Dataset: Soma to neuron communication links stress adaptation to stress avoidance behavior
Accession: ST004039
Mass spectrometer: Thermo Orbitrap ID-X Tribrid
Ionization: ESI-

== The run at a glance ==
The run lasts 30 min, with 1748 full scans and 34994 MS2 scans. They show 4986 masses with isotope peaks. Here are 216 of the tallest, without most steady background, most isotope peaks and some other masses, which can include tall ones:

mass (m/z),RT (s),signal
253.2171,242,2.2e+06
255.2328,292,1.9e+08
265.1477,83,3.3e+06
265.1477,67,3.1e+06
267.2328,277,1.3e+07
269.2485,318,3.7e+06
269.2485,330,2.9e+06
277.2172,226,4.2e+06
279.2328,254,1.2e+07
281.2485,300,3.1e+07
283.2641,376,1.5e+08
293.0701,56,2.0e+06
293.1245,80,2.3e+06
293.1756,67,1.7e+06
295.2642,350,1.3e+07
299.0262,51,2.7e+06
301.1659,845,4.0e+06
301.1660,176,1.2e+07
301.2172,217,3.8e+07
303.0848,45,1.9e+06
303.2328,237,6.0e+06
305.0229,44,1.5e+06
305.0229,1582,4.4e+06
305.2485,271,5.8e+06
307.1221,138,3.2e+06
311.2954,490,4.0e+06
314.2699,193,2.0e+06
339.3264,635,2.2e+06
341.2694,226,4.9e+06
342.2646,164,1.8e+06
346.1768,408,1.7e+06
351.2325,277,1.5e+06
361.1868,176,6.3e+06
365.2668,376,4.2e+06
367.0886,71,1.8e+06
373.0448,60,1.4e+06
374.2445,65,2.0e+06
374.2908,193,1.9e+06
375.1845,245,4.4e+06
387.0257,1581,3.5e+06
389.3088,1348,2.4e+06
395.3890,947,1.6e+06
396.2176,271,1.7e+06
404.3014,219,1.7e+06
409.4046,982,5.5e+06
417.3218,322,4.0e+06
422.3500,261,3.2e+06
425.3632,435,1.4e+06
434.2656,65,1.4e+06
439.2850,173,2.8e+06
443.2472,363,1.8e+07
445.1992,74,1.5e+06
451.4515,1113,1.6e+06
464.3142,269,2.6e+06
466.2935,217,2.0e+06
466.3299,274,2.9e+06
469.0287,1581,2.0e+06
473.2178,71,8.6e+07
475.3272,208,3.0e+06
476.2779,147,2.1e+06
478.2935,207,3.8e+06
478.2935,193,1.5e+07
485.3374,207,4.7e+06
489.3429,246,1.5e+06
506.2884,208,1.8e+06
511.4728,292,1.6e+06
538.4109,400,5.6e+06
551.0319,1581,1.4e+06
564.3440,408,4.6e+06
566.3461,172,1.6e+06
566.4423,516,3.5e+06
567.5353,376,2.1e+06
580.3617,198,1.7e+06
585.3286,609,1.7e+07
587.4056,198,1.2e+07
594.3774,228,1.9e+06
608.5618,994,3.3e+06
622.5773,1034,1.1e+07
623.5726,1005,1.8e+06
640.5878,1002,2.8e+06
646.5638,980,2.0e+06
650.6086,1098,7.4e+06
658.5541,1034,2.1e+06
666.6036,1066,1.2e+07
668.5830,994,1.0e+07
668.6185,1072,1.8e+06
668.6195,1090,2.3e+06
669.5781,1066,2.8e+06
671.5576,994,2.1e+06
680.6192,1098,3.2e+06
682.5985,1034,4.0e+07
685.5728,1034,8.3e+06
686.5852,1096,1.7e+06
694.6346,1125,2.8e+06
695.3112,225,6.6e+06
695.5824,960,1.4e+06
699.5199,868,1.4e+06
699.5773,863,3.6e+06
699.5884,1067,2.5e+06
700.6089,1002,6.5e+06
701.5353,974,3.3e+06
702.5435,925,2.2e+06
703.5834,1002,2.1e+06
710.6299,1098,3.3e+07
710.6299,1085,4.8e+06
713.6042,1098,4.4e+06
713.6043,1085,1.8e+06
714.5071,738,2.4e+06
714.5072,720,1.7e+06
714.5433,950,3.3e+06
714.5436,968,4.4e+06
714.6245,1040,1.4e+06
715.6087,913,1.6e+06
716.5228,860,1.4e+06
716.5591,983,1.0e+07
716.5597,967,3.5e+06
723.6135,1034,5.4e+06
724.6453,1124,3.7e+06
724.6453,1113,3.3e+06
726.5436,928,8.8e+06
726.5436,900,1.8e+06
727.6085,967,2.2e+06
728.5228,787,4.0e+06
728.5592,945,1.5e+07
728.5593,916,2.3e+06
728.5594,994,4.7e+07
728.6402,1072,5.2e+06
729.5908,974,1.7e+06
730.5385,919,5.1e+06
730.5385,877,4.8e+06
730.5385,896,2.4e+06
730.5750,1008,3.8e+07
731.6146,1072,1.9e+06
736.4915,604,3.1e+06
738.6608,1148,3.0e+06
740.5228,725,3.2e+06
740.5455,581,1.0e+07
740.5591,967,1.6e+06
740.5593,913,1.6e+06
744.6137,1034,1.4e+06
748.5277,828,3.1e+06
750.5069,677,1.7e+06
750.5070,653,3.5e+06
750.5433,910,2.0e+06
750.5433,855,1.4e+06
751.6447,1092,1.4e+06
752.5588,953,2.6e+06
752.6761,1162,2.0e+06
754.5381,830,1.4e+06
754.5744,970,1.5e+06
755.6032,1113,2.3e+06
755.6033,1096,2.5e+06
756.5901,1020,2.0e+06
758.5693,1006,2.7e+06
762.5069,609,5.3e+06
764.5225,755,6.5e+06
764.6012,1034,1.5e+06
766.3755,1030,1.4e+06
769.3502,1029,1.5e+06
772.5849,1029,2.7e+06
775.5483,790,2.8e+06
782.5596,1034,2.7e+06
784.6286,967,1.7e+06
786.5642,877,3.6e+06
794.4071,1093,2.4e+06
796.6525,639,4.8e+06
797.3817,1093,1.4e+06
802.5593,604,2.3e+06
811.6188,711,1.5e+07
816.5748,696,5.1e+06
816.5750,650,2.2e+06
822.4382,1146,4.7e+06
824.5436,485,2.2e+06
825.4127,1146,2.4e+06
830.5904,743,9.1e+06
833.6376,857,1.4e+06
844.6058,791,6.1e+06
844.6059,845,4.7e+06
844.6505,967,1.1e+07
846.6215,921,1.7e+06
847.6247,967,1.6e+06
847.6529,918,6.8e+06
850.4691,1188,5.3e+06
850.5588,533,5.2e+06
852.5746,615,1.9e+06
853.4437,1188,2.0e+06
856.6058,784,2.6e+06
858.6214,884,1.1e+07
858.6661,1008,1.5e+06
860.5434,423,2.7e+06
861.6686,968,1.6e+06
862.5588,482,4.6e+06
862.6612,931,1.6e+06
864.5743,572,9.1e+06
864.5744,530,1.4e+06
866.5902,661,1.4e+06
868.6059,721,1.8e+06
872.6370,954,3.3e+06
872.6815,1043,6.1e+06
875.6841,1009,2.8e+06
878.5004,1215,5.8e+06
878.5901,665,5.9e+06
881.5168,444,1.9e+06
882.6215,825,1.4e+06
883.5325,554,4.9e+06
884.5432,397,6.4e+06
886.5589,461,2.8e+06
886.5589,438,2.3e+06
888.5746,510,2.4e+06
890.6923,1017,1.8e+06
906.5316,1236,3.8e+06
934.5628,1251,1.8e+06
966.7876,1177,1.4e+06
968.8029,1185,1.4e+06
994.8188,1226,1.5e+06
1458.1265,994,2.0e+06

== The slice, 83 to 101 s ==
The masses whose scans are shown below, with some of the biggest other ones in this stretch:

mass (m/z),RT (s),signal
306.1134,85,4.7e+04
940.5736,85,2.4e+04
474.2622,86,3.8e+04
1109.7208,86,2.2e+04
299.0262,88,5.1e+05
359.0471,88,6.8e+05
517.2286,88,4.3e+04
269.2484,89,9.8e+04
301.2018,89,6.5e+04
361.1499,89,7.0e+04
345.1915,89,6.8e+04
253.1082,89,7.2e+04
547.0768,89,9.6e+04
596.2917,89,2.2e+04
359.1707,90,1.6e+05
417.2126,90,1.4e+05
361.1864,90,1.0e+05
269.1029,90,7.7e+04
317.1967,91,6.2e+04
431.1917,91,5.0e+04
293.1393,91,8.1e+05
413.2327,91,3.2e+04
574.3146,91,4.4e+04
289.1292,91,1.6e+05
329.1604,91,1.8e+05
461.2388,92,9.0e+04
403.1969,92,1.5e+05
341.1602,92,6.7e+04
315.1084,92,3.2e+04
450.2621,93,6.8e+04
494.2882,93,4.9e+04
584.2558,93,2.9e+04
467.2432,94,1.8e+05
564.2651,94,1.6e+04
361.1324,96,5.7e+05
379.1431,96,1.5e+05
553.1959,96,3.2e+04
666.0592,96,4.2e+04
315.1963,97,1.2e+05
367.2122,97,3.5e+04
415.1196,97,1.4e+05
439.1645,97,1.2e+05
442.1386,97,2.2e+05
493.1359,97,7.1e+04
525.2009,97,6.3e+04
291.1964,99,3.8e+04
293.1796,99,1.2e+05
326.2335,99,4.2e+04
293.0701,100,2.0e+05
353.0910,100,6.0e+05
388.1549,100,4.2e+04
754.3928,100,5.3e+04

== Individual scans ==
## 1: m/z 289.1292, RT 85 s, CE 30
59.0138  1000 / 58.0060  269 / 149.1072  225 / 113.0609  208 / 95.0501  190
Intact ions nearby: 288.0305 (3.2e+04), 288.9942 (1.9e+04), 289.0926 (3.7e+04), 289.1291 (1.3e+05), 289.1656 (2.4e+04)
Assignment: Tentative composition C13H21O7-.
Fragment ions:
113.0609 = C6H9O2- (loss of C7H12O5)
95.0501 = C6H7O- (loss of C7H14O6)
59.0138 = C2H3O2-

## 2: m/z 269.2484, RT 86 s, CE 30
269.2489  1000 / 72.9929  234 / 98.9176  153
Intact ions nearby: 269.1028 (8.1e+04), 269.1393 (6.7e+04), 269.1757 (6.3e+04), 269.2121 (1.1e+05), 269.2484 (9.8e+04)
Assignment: Tentative composition C17H33O2-. A better scan would help confirm this. The spectrum may be mixed.

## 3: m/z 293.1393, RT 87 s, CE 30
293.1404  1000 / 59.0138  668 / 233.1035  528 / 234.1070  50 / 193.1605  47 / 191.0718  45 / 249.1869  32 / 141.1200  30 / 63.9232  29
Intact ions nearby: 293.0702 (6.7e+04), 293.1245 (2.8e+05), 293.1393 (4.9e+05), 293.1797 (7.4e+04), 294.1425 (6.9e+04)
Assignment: Tentative composition C16H21O5-.
Fragment ions:
293.1404 = C16H21O5- (precursor)
193.1605 = C13H21O- (loss of C3O4)
191.0718 = C11H11O3- (loss of C5H10O2)
59.0138 = C2H3O2-

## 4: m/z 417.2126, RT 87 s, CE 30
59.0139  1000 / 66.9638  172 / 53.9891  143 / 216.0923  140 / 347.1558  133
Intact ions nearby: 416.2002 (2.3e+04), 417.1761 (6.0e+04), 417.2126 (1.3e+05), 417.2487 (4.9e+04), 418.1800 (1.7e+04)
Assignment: The ion is C20H33O9-. A better scan would help confirm this. The spectrum may be mixed.
Fragment ions:
59.0139 = C2H3O2-

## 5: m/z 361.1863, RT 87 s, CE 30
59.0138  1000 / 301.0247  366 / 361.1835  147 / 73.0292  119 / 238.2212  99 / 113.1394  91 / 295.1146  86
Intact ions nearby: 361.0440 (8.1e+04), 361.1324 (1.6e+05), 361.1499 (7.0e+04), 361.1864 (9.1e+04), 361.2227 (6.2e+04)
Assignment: Tentative composition C17H29O8-. The spectrum may be mixed.
Fragment ions:
361.1835 = C17H29O8- (precursor)
73.0292 = C3H5O2-
59.0138 = C2H3O2-

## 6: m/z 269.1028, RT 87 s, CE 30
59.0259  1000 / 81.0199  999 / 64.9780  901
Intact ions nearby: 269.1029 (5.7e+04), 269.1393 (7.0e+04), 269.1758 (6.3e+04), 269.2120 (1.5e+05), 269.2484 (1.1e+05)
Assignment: Tentative composition C13H17O6-. A better scan would help confirm this. The spectrum may be mixed.

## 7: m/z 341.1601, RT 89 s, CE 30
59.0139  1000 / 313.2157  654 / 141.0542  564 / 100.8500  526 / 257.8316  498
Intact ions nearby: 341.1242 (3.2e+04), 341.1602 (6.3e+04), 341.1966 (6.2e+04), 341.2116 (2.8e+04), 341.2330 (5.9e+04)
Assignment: Tentative composition C17H25O7-. The spectrum may be mixed.

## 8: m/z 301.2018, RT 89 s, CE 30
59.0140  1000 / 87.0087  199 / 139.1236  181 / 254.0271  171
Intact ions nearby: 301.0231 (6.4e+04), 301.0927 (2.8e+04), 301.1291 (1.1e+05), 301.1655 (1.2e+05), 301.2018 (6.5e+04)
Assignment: The ion is C16H29O5-.
Fragment ions:
87.0087 = C3H3O3-
59.0140 = C2H3O2-

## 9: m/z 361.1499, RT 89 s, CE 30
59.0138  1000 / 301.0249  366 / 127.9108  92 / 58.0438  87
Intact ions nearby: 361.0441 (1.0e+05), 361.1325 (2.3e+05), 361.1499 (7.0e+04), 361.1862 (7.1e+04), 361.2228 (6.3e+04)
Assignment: The ion is C16H25O9-.
Fragment ions:
59.0138 = C2H3O2-

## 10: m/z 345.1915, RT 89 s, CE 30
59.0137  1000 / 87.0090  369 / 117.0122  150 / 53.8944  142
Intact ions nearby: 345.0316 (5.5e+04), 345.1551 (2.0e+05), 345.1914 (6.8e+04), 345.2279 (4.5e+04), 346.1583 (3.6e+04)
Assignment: The ion is C17H29O7-. A better scan would help confirm this. The spectrum may be mixed.
Fragment ions:
87.0090 = C3H3O3-
59.0137 = C2H3O2-

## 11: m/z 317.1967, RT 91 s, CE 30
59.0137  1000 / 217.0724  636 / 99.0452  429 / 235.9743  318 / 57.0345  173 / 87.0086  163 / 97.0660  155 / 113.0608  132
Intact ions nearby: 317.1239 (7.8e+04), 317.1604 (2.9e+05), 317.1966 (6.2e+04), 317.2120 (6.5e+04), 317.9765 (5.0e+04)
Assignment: Tentative composition C16H29O6-. The spectrum may be mixed.
Fragment ions:
217.0724 = C9H13O6- (loss of C7H16)
113.0608 = C6H9O2-
99.0452 = C5H7O2-
97.0660 = C6H9O-
87.0086 = C3H3O3-
59.0137 = C2H3O2-
57.0345 = C3H5O-

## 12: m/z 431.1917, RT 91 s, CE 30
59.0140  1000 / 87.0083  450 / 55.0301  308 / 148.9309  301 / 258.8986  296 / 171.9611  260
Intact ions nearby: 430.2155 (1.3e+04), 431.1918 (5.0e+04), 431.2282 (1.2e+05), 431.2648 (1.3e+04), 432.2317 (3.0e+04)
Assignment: Tentative composition C20H31O10-. A better scan would help confirm this. The spectrum may be mixed.
Fragment ions:
87.0083 = C3H3O3-
59.0140 = C2H3O2-

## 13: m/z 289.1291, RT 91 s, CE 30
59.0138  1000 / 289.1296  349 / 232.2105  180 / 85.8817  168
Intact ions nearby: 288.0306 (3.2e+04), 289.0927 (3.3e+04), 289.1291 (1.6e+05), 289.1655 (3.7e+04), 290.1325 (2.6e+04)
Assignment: The ion is C13H21O7-. A better scan would help confirm this.
Fragment ions:
289.1296 = C13H21O7- (precursor)
59.0138 = C2H3O2-

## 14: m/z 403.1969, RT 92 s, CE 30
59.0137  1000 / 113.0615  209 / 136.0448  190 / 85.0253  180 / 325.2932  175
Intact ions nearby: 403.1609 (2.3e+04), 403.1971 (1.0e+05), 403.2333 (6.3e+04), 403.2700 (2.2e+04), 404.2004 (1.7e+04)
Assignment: Tentative composition C19H31O9-. The spectrum may be mixed.
Fragment ions:
113.0615 = C6H9O2-
59.0137 = C2H3O2-

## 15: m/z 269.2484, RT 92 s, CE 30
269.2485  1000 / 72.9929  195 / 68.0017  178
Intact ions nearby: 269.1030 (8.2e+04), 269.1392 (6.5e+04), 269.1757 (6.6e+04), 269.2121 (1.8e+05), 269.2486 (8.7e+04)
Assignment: Tentative composition C17H33O2-. A better scan would help confirm this. The spectrum may be mixed.

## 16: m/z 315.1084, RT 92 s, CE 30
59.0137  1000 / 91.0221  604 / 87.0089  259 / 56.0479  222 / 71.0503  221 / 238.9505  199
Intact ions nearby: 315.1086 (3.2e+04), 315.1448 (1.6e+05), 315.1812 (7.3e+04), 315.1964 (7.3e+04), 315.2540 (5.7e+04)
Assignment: Tentative composition C14H19O8-. Another ion of the same compound would help confirm this. The spectrum may be mixed.
Fragment ions:
87.0089 = C3H3O3-
71.0503 = C4H7O-
59.0137 = C2H3O2-

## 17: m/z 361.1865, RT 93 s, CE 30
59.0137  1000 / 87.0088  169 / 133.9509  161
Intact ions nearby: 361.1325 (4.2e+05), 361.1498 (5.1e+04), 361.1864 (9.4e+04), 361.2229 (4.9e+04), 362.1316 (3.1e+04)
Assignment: The ion is C17H29O8-.
Fragment ions:
87.0088 = C3H3O3-
59.0137 = C2H3O2-

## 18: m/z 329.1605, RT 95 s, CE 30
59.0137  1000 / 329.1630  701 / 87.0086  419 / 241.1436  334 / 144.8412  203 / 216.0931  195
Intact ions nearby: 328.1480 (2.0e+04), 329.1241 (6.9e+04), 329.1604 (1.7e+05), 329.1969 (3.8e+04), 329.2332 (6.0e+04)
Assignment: Ranked ion formulas (unconfirmed): C17H21N4O3- 0.13. The spectrum may be mixed.

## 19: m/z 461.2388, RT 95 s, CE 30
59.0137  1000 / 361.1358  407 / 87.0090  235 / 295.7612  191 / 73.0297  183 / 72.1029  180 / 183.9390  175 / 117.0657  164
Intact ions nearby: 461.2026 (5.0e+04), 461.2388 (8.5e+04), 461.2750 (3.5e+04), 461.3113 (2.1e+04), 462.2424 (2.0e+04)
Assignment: The ion is C22H37O10-.
Fragment ions:
87.0090 = C3H3O3-
73.0297 = C3H5O2-
59.0137 = C2H3O2-

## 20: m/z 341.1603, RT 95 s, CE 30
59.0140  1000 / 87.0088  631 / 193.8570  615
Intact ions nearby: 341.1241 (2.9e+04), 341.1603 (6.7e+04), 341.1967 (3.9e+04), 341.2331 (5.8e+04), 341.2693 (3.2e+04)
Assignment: Tentative composition C17H25O7-. The spectrum may be mixed.
Fragment ions:
87.0088 = C3H3O3-
59.0140 = C2H3O2-

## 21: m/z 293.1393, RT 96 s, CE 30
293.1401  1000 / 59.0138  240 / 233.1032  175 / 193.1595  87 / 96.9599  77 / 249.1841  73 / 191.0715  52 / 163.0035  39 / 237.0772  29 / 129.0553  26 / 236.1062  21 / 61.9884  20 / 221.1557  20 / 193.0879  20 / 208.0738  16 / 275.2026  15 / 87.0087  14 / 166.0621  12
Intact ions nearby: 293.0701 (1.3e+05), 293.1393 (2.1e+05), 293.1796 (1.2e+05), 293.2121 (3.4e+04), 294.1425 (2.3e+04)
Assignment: Ion C16H21O5-, likely [M-H]- of C16H22O5; structure open. The spectrum may be mixed.
Fragment ions:
293.1401 = C16H21O5- (precursor)
237.0772 = C12H13O5- (loss of C4H8)
193.1595 = C13H21O- (loss of C3O4)
193.0879 = C11H13O3- (loss of C5H8O2)
191.0715 = C11H11O3- (loss of C5H10O2)
129.0553 = C6H9O3- (loss of C10H12O2)
87.0087 = C3H3O3-
59.0138 = C2H3O2-

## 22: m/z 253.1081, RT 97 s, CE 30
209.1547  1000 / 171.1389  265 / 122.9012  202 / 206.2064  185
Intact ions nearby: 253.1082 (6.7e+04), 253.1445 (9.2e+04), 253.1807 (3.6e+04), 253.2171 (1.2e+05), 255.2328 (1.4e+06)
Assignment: Tentative composition C13H17O5-. Another ion of the same compound would help confirm this. The spectrum may be mixed.

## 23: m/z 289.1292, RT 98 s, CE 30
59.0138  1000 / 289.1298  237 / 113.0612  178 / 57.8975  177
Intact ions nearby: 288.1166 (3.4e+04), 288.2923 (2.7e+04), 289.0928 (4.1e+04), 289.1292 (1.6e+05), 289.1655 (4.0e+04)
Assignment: The ion is C13H21O7-.
Fragment ions:
289.1298 = C13H21O7- (precursor)
113.0612 = C6H9O2- (loss of C7H12O5)
59.0138 = C2H3O2-

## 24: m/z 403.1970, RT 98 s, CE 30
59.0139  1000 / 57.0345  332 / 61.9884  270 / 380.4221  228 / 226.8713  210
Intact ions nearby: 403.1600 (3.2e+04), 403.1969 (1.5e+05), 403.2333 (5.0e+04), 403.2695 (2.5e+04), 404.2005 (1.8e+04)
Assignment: Tentative composition C19H31O9-.
Fragment ions:
59.0139 = C2H3O2-
57.0345 = C3H5O-

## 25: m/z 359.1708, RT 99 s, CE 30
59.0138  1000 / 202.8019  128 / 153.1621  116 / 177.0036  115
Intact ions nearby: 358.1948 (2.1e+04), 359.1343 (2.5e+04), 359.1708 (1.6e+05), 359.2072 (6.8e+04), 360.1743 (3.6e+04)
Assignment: Tentative composition C17H27O8-.
Fragment ions:
177.0036 = C5H5O7- (loss of C12H22O)
59.0138 = C2H3O2-

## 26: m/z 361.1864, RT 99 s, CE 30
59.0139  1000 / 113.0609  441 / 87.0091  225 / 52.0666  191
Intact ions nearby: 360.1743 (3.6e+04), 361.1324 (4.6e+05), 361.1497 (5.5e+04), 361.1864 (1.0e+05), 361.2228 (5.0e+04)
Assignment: Tentative composition C17H29O8-. The spectrum may be mixed.
Fragment ions:
113.0609 = C6H9O2-
87.0091 = C3H3O3-
59.0139 = C2H3O2-

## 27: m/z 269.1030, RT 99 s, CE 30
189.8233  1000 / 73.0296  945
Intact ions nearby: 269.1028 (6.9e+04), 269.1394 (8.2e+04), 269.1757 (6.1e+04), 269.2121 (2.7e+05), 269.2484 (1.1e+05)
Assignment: Tentative composition C13H17O6-. Another ion of the same compound would help confirm this. The spectrum may be mixed.

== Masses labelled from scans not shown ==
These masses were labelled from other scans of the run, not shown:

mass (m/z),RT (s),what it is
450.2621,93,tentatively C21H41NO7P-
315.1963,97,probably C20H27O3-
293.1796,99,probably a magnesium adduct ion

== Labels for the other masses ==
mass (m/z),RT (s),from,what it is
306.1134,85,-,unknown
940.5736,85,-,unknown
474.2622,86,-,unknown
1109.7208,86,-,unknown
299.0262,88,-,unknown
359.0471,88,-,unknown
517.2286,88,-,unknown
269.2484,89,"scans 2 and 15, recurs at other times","tentatively C17H33O2- (the spectrum may be mixed) (perhaps background, or a peak's tail)"
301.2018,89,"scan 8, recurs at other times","C16H29O5- (perhaps background, or a peak's tail)"
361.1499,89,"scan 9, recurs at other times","C16H25O9- (perhaps background, or a peak's tail)"
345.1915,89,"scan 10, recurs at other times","probably C17H29O7- (the spectrum may be mixed) (perhaps background, or a peak's tail)"
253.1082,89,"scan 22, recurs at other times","tentatively C13H17O5- (the spectrum may be mixed) (perhaps background, or a peak's tail)"
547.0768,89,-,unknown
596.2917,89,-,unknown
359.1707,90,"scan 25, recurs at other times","tentatively C17H27O8- (perhaps background, or a peak's tail)"
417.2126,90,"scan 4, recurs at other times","probably C20H33O9- (the spectrum may be mixed) (perhaps background, or a peak's tail)"
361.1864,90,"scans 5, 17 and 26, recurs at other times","tentatively C17H29O8- (the spectrum may be mixed) (perhaps background, or a peak's tail)"
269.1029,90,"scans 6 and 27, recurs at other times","tentatively C13H17O6- (the spectrum may be mixed) (perhaps background, or a peak's tail)"
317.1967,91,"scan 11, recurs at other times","tentatively C16H29O6- (the spectrum may be mixed) (perhaps background, or a peak's tail)"
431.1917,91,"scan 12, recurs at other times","tentatively C20H31O10- (the spectrum may be mixed) (perhaps background, or a peak's tail)"
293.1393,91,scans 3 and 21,probably C16H22O5 [M-H]- (the spectrum may be mixed)
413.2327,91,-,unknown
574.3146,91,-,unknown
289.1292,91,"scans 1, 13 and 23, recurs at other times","tentatively C13H21O7- (perhaps background, or a peak's tail)"
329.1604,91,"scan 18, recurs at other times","unknown (perhaps background, or a peak's tail)"
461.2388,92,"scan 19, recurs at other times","C22H37O10- (perhaps background, or a peak's tail)"
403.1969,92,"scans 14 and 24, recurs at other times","tentatively C19H31O9- (the spectrum may be mixed) (perhaps background, or a peak's tail)"
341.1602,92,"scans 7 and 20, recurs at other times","tentatively C17H25O7- (the spectrum may be mixed) (perhaps background, or a peak's tail)"
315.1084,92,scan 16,tentatively C14H19O8- (the spectrum may be mixed)
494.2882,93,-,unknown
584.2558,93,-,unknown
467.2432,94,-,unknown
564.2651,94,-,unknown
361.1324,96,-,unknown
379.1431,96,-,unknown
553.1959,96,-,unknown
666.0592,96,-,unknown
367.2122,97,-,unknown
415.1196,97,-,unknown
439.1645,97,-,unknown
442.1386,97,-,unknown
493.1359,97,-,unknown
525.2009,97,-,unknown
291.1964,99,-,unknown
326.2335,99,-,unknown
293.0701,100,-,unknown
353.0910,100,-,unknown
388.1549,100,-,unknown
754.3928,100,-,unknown